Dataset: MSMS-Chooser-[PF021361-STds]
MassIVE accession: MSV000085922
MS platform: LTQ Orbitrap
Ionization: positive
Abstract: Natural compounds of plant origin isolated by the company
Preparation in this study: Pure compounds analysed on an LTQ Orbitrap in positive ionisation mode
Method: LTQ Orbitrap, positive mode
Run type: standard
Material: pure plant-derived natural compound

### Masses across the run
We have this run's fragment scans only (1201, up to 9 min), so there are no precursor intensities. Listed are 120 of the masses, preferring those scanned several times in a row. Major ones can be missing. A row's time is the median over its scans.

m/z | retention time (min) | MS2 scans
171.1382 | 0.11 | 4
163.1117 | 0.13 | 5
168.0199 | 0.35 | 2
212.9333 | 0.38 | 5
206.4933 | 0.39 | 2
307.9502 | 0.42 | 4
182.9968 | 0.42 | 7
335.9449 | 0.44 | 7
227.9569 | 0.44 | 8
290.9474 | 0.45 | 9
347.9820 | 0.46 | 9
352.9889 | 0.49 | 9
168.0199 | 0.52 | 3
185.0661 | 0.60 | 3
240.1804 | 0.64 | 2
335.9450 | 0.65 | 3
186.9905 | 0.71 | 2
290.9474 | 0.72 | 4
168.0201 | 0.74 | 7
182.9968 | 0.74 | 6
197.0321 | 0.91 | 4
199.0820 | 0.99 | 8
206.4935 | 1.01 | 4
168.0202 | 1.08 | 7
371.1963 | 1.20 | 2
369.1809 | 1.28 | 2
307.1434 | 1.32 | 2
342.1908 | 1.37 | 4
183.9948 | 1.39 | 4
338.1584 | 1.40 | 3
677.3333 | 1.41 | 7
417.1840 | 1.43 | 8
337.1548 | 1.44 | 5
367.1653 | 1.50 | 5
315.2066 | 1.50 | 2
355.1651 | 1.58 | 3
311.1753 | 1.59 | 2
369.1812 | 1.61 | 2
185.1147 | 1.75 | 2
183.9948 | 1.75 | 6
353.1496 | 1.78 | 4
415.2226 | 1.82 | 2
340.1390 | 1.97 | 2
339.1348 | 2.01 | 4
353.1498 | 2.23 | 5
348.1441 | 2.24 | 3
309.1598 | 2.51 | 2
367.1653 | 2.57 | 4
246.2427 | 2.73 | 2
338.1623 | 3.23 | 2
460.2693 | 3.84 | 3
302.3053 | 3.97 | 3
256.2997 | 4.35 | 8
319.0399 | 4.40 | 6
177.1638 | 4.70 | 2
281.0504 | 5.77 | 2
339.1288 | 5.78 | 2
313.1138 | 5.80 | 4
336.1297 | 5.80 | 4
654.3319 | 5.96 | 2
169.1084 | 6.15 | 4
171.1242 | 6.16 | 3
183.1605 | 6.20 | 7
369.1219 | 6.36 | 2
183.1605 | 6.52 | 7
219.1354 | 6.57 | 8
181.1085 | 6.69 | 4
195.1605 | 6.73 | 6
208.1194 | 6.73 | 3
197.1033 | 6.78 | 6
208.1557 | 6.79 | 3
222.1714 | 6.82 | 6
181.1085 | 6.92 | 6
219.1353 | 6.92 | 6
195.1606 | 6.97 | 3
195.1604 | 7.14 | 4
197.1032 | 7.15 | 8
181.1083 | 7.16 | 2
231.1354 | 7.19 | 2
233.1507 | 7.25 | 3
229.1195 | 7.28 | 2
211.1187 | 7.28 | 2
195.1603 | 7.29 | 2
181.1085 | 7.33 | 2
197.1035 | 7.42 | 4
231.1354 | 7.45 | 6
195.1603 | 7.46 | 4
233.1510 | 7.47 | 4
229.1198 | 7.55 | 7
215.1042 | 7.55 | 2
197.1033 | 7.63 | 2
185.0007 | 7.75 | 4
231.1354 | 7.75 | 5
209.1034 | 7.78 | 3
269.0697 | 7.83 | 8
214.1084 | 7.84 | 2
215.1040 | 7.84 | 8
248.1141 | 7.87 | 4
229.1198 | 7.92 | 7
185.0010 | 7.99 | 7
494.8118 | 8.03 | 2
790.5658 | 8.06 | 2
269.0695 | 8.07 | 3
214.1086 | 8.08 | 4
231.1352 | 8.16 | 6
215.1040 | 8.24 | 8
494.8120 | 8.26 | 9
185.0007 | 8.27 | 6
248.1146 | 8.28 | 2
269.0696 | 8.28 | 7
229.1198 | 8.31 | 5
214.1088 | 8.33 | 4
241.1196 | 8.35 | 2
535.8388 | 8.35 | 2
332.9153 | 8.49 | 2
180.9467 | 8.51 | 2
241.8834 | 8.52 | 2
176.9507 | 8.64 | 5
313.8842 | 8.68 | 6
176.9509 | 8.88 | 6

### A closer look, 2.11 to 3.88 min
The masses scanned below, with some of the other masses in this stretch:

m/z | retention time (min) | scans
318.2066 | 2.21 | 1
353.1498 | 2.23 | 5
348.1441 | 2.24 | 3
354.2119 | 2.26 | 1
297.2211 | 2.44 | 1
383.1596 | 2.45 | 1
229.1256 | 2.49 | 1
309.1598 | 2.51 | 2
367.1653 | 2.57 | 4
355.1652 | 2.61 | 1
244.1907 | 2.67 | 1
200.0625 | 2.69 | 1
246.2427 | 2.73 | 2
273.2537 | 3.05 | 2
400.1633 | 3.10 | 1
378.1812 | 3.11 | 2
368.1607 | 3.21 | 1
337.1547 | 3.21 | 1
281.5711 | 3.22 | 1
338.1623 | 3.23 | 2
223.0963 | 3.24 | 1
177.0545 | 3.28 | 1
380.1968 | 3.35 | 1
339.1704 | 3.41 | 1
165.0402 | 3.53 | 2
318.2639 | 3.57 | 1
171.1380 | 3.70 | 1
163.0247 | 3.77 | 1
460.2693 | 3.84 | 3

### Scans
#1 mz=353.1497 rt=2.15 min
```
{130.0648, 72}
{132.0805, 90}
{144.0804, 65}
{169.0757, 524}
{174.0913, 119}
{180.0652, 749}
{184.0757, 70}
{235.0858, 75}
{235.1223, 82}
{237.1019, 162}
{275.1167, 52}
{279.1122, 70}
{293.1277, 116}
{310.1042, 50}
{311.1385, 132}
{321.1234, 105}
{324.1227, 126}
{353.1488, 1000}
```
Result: C20H21N2O4+; most likely C20H20N2O4 as [M+H]+. No structure assigned.
Peak assignments: m/z 130.0648 C9H8N+; m/z 132.0805 C9H10N+; m/z 144.0804 C10H10N+; m/z 169.0757 C11H9N2+ (loss of C9H12O4); m/z 174.0913 C11H12NO+ (loss of C9H9NO3); m/z 180.0652 C9H10NO3+ (loss of C11H11NO); m/z 184.0757 C12H10NO+ (loss of C8H11NO3); m/z 235.0858 C15H11N2O+ (loss of C5H10O3); m/z 235.1223 C16H15N2+ (loss of C4H6O4); m/z 237.1019 C15H13N2O+ (loss of C5H8O3); m/z 275.1167 C18H15N2O+ (loss of C2H6O3); m/z 279.1122 C17H15N2O2+ (loss of C3H6O2); m/z 293.1277 C18H17N2O2+ (loss of C2H4O2); m/z 311.1385 C18H19N2O3+ (loss of C2H2O); m/z 321.1234 C19H17N2O3+ (loss of CH4O); m/z 324.1227 C19H18NO4+ (loss of CH3N); m/z 353.1488 C20H21N2O4+ (precursor)

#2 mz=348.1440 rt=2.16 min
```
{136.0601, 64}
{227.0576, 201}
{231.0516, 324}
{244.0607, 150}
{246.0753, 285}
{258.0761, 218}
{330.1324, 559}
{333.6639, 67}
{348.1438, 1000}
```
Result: C18H21NO6, seen as [M+H]+. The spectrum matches Evoxine, COc1c2ccoc2nc2c(OC)c(OCC(O)C(C)(C)O)ccc12 (MSI level 2).
Peak assignments: m/z 244.0607 C13H10NO4+ from *Oc1ccc2c(OC)c3ccoc3nc2c1OC; m/z 246.0753 C13H12NO4+ from *Oc1ccc2c(OC)c3ccoc3nc2c1OC; m/z 258.0761 C14H12NO4+ from *COc1ccc2c(OC)c3ccoc3nc2c1OC; m/z 330.1324 C18H20NO5+ (loss of H2O); m/z 348.1438 C18H22NO6+ (precursor)

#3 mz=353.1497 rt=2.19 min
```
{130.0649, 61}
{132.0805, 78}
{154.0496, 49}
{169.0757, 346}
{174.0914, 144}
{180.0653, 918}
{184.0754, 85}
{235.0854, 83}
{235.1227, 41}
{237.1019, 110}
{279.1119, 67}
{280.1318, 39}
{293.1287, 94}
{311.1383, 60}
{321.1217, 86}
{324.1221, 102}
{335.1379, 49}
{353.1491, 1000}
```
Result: C20H21N2O4+; most likely C20H20N2O4 as [M+H]+. No structure assigned.
Peak assignments: m/z 130.0649 C9H8N+; m/z 132.0805 C9H10N+; m/z 154.0496 C7H8NO3+ (loss of C13H13NO); m/z 169.0757 C11H9N2+ (loss of C9H12O4); m/z 174.0914 C11H12NO+ (loss of C9H9NO3); m/z 180.0653 C9H10NO3+ (loss of C11H11NO); m/z 184.0754 C12H10NO+ (loss of C8H11NO3); m/z 235.0854 C15H11N2O+ (loss of C5H10O3); m/z 235.1227 C16H15N2+ (loss of C4H6O4); m/z 237.1019 C15H13N2O+ (loss of C5H8O3); m/z 279.1119 C17H15N2O2+ (loss of C3H6O2); m/z 280.1318 C18H18NO2+ (loss of C2H3NO2); m/z 293.1287 C18H17N2O2+ (loss of C2H4O2); m/z 311.1383 C18H19N2O3+ (loss of C2H2O); m/z 321.1217 C19H17N2O3+ (loss of CH4O); m/z 324.1221 C19H18NO4+ (loss of CH3N); m/z 335.1379 C20H19N2O3+ (loss of H2O); m/z 353.1491 C20H21N2O4+ (precursor)

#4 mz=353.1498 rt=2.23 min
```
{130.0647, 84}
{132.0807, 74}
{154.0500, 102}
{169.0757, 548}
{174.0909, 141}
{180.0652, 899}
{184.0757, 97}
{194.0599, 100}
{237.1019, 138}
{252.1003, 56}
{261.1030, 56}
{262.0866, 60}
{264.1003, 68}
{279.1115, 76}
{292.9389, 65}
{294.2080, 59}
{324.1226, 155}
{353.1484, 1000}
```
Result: C20H21N2O4+; most likely C20H20N2O4 as [M+H]+. No structure assigned.
Peak assignments: m/z 130.0647 C9H8N+; m/z 132.0807 C9H10N+; m/z 154.0500 C7H8NO3+ (loss of C13H13NO); m/z 169.0757 C11H9N2+ (loss of C9H12O4); m/z 174.0909 C11H12NO+ (loss of C9H9NO3); m/z 180.0652 C9H10NO3+ (loss of C11H11NO); m/z 184.0757 C12H10NO+ (loss of C8H11NO3); m/z 194.0599 C13H8NO+ (loss of C7H13NO3); m/z 237.1019 C15H13N2O+ (loss of C5H8O3); m/z 252.1003 C16H14NO2+ (loss of C4H7NO2); m/z 261.1030 C17H13N2O+ (loss of C3H8O3); m/z 262.0866 C17H12NO2+ (loss of C3H9NO2); m/z 264.1003 C17H14NO2+ (loss of C3H7NO2); m/z 279.1115 C17H15N2O2+ (loss of C3H6O2); m/z 324.1226 C19H18NO4+ (loss of CH3N); m/z 353.1484 C20H21N2O4+ (precursor)

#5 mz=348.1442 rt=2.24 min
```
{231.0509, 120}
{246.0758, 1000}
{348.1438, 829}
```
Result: The ion is C18H22NO6+. Class: Quinolines and derivatives.
Chance of each structure for C18H21NO6 [M+H]+: COc1cc2nc3occc3c(OC)c2cc1OCC(O)C(C)(C)O, p=0.07; COc1cc2c(OC)c3ccoc3nc2cc1OCC(O)C(C)(C)O, p=0.05; not listed, p=0.88
Peak assignments: m/z 246.0758 C13H12NO4+ (loss of C5H10O2); m/z 348.1438 C18H22NO6+ (precursor)

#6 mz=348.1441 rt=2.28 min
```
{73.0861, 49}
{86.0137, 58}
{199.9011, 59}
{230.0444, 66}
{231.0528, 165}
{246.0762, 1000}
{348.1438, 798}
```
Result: The ion is C18H22NO6+.
Chance of each structure for C18H21NO6 [M+H]+: COc1cc2nc3occc3c(OC)c2cc1OCC(O)C(C)(C)O, p=0.07; COc1cc2c(OC)c3ccoc3nc2cc1OCC(O)C(C)(C)O, p=0.05; not listed, p=0.88
Peak assignments: m/z 230.0444 C12H8NO4+ (loss of C6H14O2); m/z 246.0762 C13H12NO4+ (loss of C5H10O2); m/z 348.1438 C18H22NO6+ (precursor)

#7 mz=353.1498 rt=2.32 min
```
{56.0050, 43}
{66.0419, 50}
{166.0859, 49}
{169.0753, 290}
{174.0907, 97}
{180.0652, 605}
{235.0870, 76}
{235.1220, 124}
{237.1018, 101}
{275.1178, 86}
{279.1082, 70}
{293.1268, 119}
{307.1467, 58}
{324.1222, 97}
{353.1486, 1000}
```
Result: C20H21N2O4+; most likely C20H20N2O4 as [M+H]+. No structure assigned.
Peak assignments: m/z 166.0859 C9H12NO2+ (loss of C11H9NO2); m/z 169.0753 C11H9N2+ (loss of C9H12O4); m/z 174.0907 C11H12NO+ (loss of C9H9NO3); m/z 180.0652 C9H10NO3+ (loss of C11H11NO); m/z 235.0870 C15H11N2O+ (loss of C5H10O3); m/z 235.1220 C16H15N2+ (loss of C4H6O4); m/z 237.1018 C15H13N2O+ (loss of C5H8O3); m/z 275.1178 C18H15N2O+ (loss of C2H6O3); m/z 293.1268 C18H17N2O2+ (loss of C2H4O2); m/z 307.1467 C19H19N2O2+ (loss of CH2O2); m/z 324.1222 C19H18NO4+ (loss of CH3N); m/z 353.1486 C20H21N2O4+ (precursor)

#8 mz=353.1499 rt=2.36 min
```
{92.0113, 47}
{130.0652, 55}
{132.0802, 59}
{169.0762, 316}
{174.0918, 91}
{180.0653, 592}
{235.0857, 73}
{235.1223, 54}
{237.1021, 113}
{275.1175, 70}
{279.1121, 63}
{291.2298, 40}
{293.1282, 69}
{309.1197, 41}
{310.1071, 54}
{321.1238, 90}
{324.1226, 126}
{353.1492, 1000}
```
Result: C20H21N2O4+; most likely C20H20N2O4 as [M+H]+. No structure assigned.
Peak assignments: m/z 130.0652 C9H8N+; m/z 132.0802 C9H10N+; m/z 169.0762 C11H9N2+ (loss of C9H12O4); m/z 174.0918 C11H12NO+ (loss of C9H9NO3); m/z 180.0653 C9H10NO3+ (loss of C11H11NO); m/z 235.0857 C15H11N2O+ (loss of C5H10O3); m/z 235.1223 C16H15N2+ (loss of C4H6O4); m/z 237.1021 C15H13N2O+ (loss of C5H8O3); m/z 275.1175 C18H15N2O+ (loss of C2H6O3); m/z 279.1121 C17H15N2O2+ (loss of C3H6O2); m/z 293.1282 C18H17N2O2+ (loss of C2H4O2); m/z 310.1071 C18H16NO4+ (loss of C2H5N); m/z 321.1238 C19H17N2O3+ (loss of CH4O); m/z 324.1226 C19H18NO4+ (loss of CH3N); m/z 353.1492 C20H21N2O4+ (precursor)

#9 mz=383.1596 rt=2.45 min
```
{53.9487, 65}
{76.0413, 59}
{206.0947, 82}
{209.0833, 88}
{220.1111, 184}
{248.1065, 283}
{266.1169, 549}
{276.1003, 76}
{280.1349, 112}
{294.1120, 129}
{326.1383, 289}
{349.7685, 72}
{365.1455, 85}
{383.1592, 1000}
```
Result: Tentative formulas, best first: C21H23N2O5+, score 0.80. If right, neutral C21H22N2O5, [M+H]+. If C21H23N2O5+: fragments: 326.1383 C19H20NO4+, 294.1120 C18H16NO3+, 280.1349 C18H18NO2+, 276.1003 C18H14NO2+, 266.1169 C17H16NO2+, 248.1065 C17H14NO+, 220.1111 C16H14N+. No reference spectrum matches.

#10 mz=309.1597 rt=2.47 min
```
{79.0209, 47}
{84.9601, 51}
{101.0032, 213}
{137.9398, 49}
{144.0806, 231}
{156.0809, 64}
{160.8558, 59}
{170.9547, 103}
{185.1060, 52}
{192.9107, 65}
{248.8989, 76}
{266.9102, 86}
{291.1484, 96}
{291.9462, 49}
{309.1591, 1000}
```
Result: Losses from the precursor: H2O to 291.1484. By mass alone: 156.0809 C11H10N+. No confident formula. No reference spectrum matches.

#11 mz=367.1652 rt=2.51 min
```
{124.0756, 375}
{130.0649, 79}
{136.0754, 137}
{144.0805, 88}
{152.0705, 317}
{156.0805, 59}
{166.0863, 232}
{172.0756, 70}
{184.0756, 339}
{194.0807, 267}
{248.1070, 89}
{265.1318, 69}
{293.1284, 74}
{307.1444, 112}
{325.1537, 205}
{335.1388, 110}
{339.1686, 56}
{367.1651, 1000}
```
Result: Losses from the precursor: CO to 339.1686, CH4O to 335.1388, C2H2O to 325.1537, C2H4O2 to 307.1444. Tentative formulas, best first: C21H23N2O4+, score 0.79. If right, neutral C21H22N2O4, [M+H]+. If C21H23N2O4+: assigned product ions: 339.1686 C20H23N2O3+, 335.1388 C20H19N2O3+, 325.1537 C19H21N2O3+, 307.1444 C19H19N2O2+, 293.1284 C18H17N2O2+, 248.1070 C17H14NO+, 194.0807 C10H12NO3+, 184.0756 C12H10NO+, 172.0756 C11H10NO+, 166.0863 C9H12NO2+, 156.0805 C11H10N+, 152.0705 C8H10NO2+, 144.0805 C10H10N+, 136.0754 C8H10NO+, 130.0649 C9H8N+, 124.0756 C7H10NO+. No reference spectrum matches. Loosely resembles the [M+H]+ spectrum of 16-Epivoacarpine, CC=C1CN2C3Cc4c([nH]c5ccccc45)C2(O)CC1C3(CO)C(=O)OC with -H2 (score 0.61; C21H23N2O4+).

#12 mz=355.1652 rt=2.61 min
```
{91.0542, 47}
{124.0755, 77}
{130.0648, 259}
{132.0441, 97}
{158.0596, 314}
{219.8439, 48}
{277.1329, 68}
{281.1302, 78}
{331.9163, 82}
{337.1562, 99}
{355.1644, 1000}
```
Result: Ion formula probably C20H23N2O4+.
Chance of each structure for C20H22N2O4 [M+H]+: COc1cccc(OCC(O)CNC(=O)c2cccc3c2ccn3C)c1, p=0.04; CC=C1C[N+]2([O-])CCC34C(=O)c5ccccc5N3C(C(=O)OC)C1CC42, p=0.03; CC=C1CN2C=CC3(O)c4ccccc4N4C(C(=O)OC)C1CC2C43O (in silico), p=0.03; not listed, p=0.90
Peak assignments: m/z 91.0542 C7H7+; m/z 124.0755 C7H10NO+; m/z 130.0648 C9H8N+; m/z 132.0441 C8H6NO+; m/z 158.0596 C10H8NO+ (loss of C10H15NO3); m/z 277.1329 C18H17N2O+ (loss of C2H6O3); m/z 281.1302 C17H17N2O2+ (loss of C3H6O2); m/z 337.1562 C20H21N2O3+ (loss of H2O); m/z 355.1644 C20H23N2O4+ (precursor)

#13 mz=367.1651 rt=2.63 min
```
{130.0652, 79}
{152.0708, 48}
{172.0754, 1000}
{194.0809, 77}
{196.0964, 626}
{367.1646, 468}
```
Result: C21H23N2O4+; most likely C21H22N2O4 as [M+H]+. No structure assigned.
Chance of each structure for C21H22N2O4 [M+H]+: Cc1cccc2cc(CN(CC3CCCO3)C(=O)c3ccco3)c(=O)[nH]c12, p=0.38; Cc1ccc2[nH]c(=O)c(CN(CC3CCCO3)C(=O)c3ccco3)cc2c1, p=0.14; COCC(=O)N(Cc1cc2ccc(C)cc2nc1O)c1ccc(OC)cc1, p=0.09; COCC(=O)N(Cc1cc2cc(C)ccc2nc1O)c1ccc(OC)cc1, p=0.07; not listed, p=0.32
Peak assignments: m/z 130.0652 C9H8N+; m/z 152.0708 C8H10NO2+; m/z 172.0754 C11H10NO+ (loss of C10H13NO3); m/z 194.0809 C10H12NO3+ (loss of C11H11NO); m/z 196.0964 C10H14NO3+ (loss of C11H9NO); m/z 367.1646 C21H23N2O4+ (precursor)

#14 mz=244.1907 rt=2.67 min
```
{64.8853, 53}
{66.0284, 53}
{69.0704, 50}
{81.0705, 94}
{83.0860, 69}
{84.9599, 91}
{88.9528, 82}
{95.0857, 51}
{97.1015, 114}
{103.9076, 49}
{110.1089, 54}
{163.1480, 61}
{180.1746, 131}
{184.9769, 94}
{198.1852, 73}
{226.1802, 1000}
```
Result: C13H26NO3+; most likely C13H25NO3 as [M+H]+. No structure assigned.
Peak assignments: m/z 69.0704 C5H9+ (loss of C8H17NO3); m/z 81.0705 C6H9+ (loss of C7H17NO3); m/z 83.0860 C6H11+ (loss of C7H15NO3); m/z 95.0857 C7H11+ (loss of C6H15NO3); m/z 97.1015 C7H13+ (loss of C6H13NO3); m/z 163.1480 C12H19+; m/z 180.1746 C12H22N+ (loss of CH2O2 + H2O); m/z 198.1852 C12H24NO+ (loss of CH2O2); m/z 226.1802 C13H24NO2+ (loss of H2O)

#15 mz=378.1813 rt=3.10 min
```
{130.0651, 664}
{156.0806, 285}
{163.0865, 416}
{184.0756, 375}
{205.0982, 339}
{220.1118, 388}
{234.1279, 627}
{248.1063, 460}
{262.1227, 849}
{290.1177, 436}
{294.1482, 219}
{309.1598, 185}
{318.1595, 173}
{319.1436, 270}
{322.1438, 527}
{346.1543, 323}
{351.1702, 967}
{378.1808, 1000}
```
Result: Losses from the precursor: HCN to 351.1702, CH4O to 346.1543, C2H4O2 to 318.1595. Tentative formulas, best first: C22H24N3O3+, score 0.42. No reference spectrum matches.

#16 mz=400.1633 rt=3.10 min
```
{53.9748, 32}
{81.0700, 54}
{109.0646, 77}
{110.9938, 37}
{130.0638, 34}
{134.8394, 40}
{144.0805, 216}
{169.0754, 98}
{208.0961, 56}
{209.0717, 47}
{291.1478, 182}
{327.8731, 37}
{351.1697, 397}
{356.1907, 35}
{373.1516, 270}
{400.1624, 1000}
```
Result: C22H23N3NaO3+; most likely C22H23N3O3 as [M+Na]+. No structure assigned. Another ion of the same compound would help confirm this.
Peak assignments: m/z 81.0700 C6H9+; m/z 109.0646 C7H9O+; m/z 144.0805 C10H10N+; m/z 209.0717 C13H9N2O+ (loss of C9H14NNaO2); m/z 351.1697 C21H23N2O3+ (loss of CNNa); m/z 373.1516 C21H22N2NaO3+ (loss of HCN); m/z 400.1624 C22H23N3NaO3+ (precursor)

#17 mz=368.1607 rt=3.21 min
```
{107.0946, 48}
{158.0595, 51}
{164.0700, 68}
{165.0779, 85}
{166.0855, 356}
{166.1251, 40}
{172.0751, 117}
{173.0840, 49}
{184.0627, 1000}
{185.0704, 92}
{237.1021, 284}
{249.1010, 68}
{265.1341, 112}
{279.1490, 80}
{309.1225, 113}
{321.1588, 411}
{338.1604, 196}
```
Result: Tentative formulas, best first: C20H22N3O4+, score 0.77. If right, neutral C20H21N3O4, [M+H]+. If C20H22N3O4+: assigned product ions: 309.1225 C18H17N2O3+, 279.1490 C18H19N2O+, 265.1341 C17H17N2O+, 249.1010 C16H13N2O+, 237.1021 C15H13N2O+, 185.0704 C11H9N2O+, 172.0751 C11H10NO+, 166.0855 C9H12NO2+, 164.0700 C9H10NO2+, 158.0595 C10H8NO+. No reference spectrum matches.

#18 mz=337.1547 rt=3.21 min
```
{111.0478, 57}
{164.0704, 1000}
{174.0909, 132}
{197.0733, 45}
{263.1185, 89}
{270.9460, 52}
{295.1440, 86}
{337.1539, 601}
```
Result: C20H21N2O3+; most likely C20H20N2O3 as [M+H]+. No structure assigned.
Peak assignments: m/z 164.0704 C9H10NO2+ (loss of C11H11NO); m/z 174.0909 C11H12NO+ (loss of C9H9NO2); m/z 263.1185 C17H15N2O+ (loss of C3H6O2); m/z 295.1440 C18H19N2O2+ (loss of C2H2O); m/z 337.1539 C20H21N2O3+ (precursor)

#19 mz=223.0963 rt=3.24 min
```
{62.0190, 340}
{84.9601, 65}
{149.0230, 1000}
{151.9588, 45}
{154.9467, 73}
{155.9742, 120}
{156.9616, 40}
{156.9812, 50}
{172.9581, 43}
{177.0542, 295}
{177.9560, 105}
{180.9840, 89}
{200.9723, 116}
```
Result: Likely Diethyl phthalate, CCOC(=O)c1ccccc1C(=O)OCC (C12H14O4, [M+H]+). Class: Benzene and substituted derivatives.
Chance of each structure for C12H14O4 [M+H]+: Diethyl phthalate, CCOC(=O)c1ccccc1C(=O)OCC, p=0.88; 3,3-diethoxy-2-benzofuran-1-one, CCOC1(OCC)OC(=O)c2ccccc21, p=0.05; not listed, p=0.07
Peak assignments: m/z 149.0230 C8H5O3+ (loss of C4H10O); m/z 177.0542 C10H9O3+ (loss of C2H6O)

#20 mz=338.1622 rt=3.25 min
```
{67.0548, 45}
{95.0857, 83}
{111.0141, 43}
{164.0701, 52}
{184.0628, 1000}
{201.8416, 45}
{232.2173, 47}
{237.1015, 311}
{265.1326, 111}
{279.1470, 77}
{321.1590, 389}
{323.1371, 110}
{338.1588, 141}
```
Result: By mass alone: 95.0857 C7H11+. No confident formula. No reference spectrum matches.

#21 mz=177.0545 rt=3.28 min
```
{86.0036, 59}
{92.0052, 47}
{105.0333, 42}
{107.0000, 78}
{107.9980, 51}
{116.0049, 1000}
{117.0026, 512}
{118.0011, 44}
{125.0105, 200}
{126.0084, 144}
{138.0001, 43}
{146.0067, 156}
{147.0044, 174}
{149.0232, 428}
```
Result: The ion is C10H9O3+. May be an in-source fragment. Some main peaks are unassigned, so the spectrum may be mixed.

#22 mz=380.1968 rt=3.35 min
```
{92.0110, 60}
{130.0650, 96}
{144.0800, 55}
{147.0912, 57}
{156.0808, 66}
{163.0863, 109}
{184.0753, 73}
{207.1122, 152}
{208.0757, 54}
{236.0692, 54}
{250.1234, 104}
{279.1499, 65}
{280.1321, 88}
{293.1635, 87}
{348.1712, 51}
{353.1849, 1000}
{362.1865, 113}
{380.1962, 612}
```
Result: The ion is C22H26N3O3+. Another ion of the same compound would help confirm this.
Peak assignments: m/z 130.0650 C9H8N+; m/z 144.0800 C10H10N+; m/z 147.0912 C9H11N2+; m/z 156.0808 C11H10N+; m/z 163.0863 C9H11N2O+; m/z 184.0753 C12H10NO+ (loss of C10H16N2O2); m/z 207.1122 C11H15N2O2+ (loss of C11H11NO); m/z 208.0757 C14H10NO+ (loss of C8H16N2O2); m/z 236.0692 C15H10NO2+ (loss of C7H16N2O); m/z 250.1234 C17H16NO+ (loss of C5H10N2O2); m/z 279.1499 C18H19N2O+ (loss of C4H7NO2); m/z 280.1321 C18H18NO2+ (loss of C4H8N2O); m/z 293.1635 C19H21N2O+ (loss of C3H5NO2); m/z 348.1712 C21H22N3O2+ (loss of CH4O); m/z 353.1849 C21H25N2O3+ (loss of HCN); m/z 362.1865 C22H24N3O2+ (loss of H2O); m/z 380.1962 C22H26N3O3+ (precursor)

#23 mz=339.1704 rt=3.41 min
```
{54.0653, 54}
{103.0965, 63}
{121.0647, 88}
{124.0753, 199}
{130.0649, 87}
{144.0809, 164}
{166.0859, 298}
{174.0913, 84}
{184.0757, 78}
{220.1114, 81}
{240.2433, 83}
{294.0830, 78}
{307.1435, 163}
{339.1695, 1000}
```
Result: Likely Perivine, CC=C1CNC2Cc3c([nH]c4ccccc34)C(=O)CC1C2C(=O)OC (C20H22N2O3, [M+H]+).
Chance of each structure for C20H22N2O3 [M+H]+: Perivine, CC=C1CNC2Cc3c([nH]c4ccccc34)C(=O)CC1C2C(=O)OC, p=0.86; CC=C1CN2C3Cc4c([nH]c5ccccc45)C2(O)CC1C3C(=O)OC, p=0.05; not listed, p=0.09
Peak assignments: m/z 121.0647 C8H9O+; m/z 124.0753 C7H10NO+; m/z 130.0649 C9H8N+ indolylmethyl (quinolinium); m/z 144.0809 C10H10N+ (loss of C10H13NO3); m/z 166.0859 C9H12NO2+ (loss of C11H11NO); m/z 174.0913 C11H12NO+ (loss of C9H11NO2); m/z 184.0757 C12H10NO+ (loss of C8H13NO2); m/z 220.1114 C16H14N+ (loss of C4H9NO3); m/z 307.1435 C19H19N2O2+ (loss of CH4O); m/z 339.1695 C20H23N2O3+ (precursor)

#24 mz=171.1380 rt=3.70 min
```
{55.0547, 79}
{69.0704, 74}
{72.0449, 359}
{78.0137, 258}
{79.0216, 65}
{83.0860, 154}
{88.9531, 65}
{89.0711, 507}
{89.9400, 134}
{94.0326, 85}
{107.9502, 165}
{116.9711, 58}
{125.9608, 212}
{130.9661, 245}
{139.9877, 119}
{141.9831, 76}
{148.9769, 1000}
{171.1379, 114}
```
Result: C10H19O2+; most likely C10H18O2 as [M+H]+. No structure assigned. Some main peaks are unassigned, so the spectrum may be mixed.

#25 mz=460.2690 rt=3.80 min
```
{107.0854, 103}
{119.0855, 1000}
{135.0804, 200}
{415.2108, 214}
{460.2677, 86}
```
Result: Losses from the precursor: C2H7N to 415.2108. No confident formula. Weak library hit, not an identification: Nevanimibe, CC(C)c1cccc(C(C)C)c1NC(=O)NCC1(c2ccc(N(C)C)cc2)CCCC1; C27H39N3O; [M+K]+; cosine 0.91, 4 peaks.

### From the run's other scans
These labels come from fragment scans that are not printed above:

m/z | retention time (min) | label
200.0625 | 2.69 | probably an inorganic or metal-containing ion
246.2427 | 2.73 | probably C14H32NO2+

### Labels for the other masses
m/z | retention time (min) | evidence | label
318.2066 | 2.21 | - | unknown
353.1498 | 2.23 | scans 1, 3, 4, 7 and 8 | probably C20H20N2O4 [M+H]+
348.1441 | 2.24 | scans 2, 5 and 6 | putatively Evoxine, C18H21NO6 [M+H]+
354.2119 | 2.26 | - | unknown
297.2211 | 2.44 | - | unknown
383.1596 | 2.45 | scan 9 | unknown
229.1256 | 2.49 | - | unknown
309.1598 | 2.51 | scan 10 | unknown
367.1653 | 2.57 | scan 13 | probably C21H22N2O4 [M+H]+
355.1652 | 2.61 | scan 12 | tentatively C20H23N2O4+
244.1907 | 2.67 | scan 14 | probably C13H25NO3 [M+H]+
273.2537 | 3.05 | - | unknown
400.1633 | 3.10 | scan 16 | probably C22H23N3O3 [M+Na]+
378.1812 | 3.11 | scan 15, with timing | probably [M+H]+ of the molecule that gives 400.1633 (C22H23N3O3)
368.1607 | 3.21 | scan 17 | unknown
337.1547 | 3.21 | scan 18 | probably C20H20N2O3 [M+H]+
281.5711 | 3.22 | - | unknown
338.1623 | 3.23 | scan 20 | unknown
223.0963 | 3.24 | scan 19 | likely Diethyl phthalate, C12H14O4 [M+H]+, usually a lab contaminant
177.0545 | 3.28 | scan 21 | probably C10H9O3+ (the spectrum may be mixed)
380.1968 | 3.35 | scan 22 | probably C22H26N3O3+
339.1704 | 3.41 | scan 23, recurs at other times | likely Perivine, C20H22N2O3 [M+H]+ (perhaps background, or a peak's tail)
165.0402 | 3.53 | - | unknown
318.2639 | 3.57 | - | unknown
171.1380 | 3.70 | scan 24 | probably C10H18O2 [M+H]+ (the spectrum may be mixed)
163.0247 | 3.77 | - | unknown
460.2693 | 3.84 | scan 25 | unknown

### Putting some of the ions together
- At 3.10 min, 2 masses probably come from one molecule, C22H23N3O3: 400.1633 [M+Na]+ and 378.1812 [M+H]+.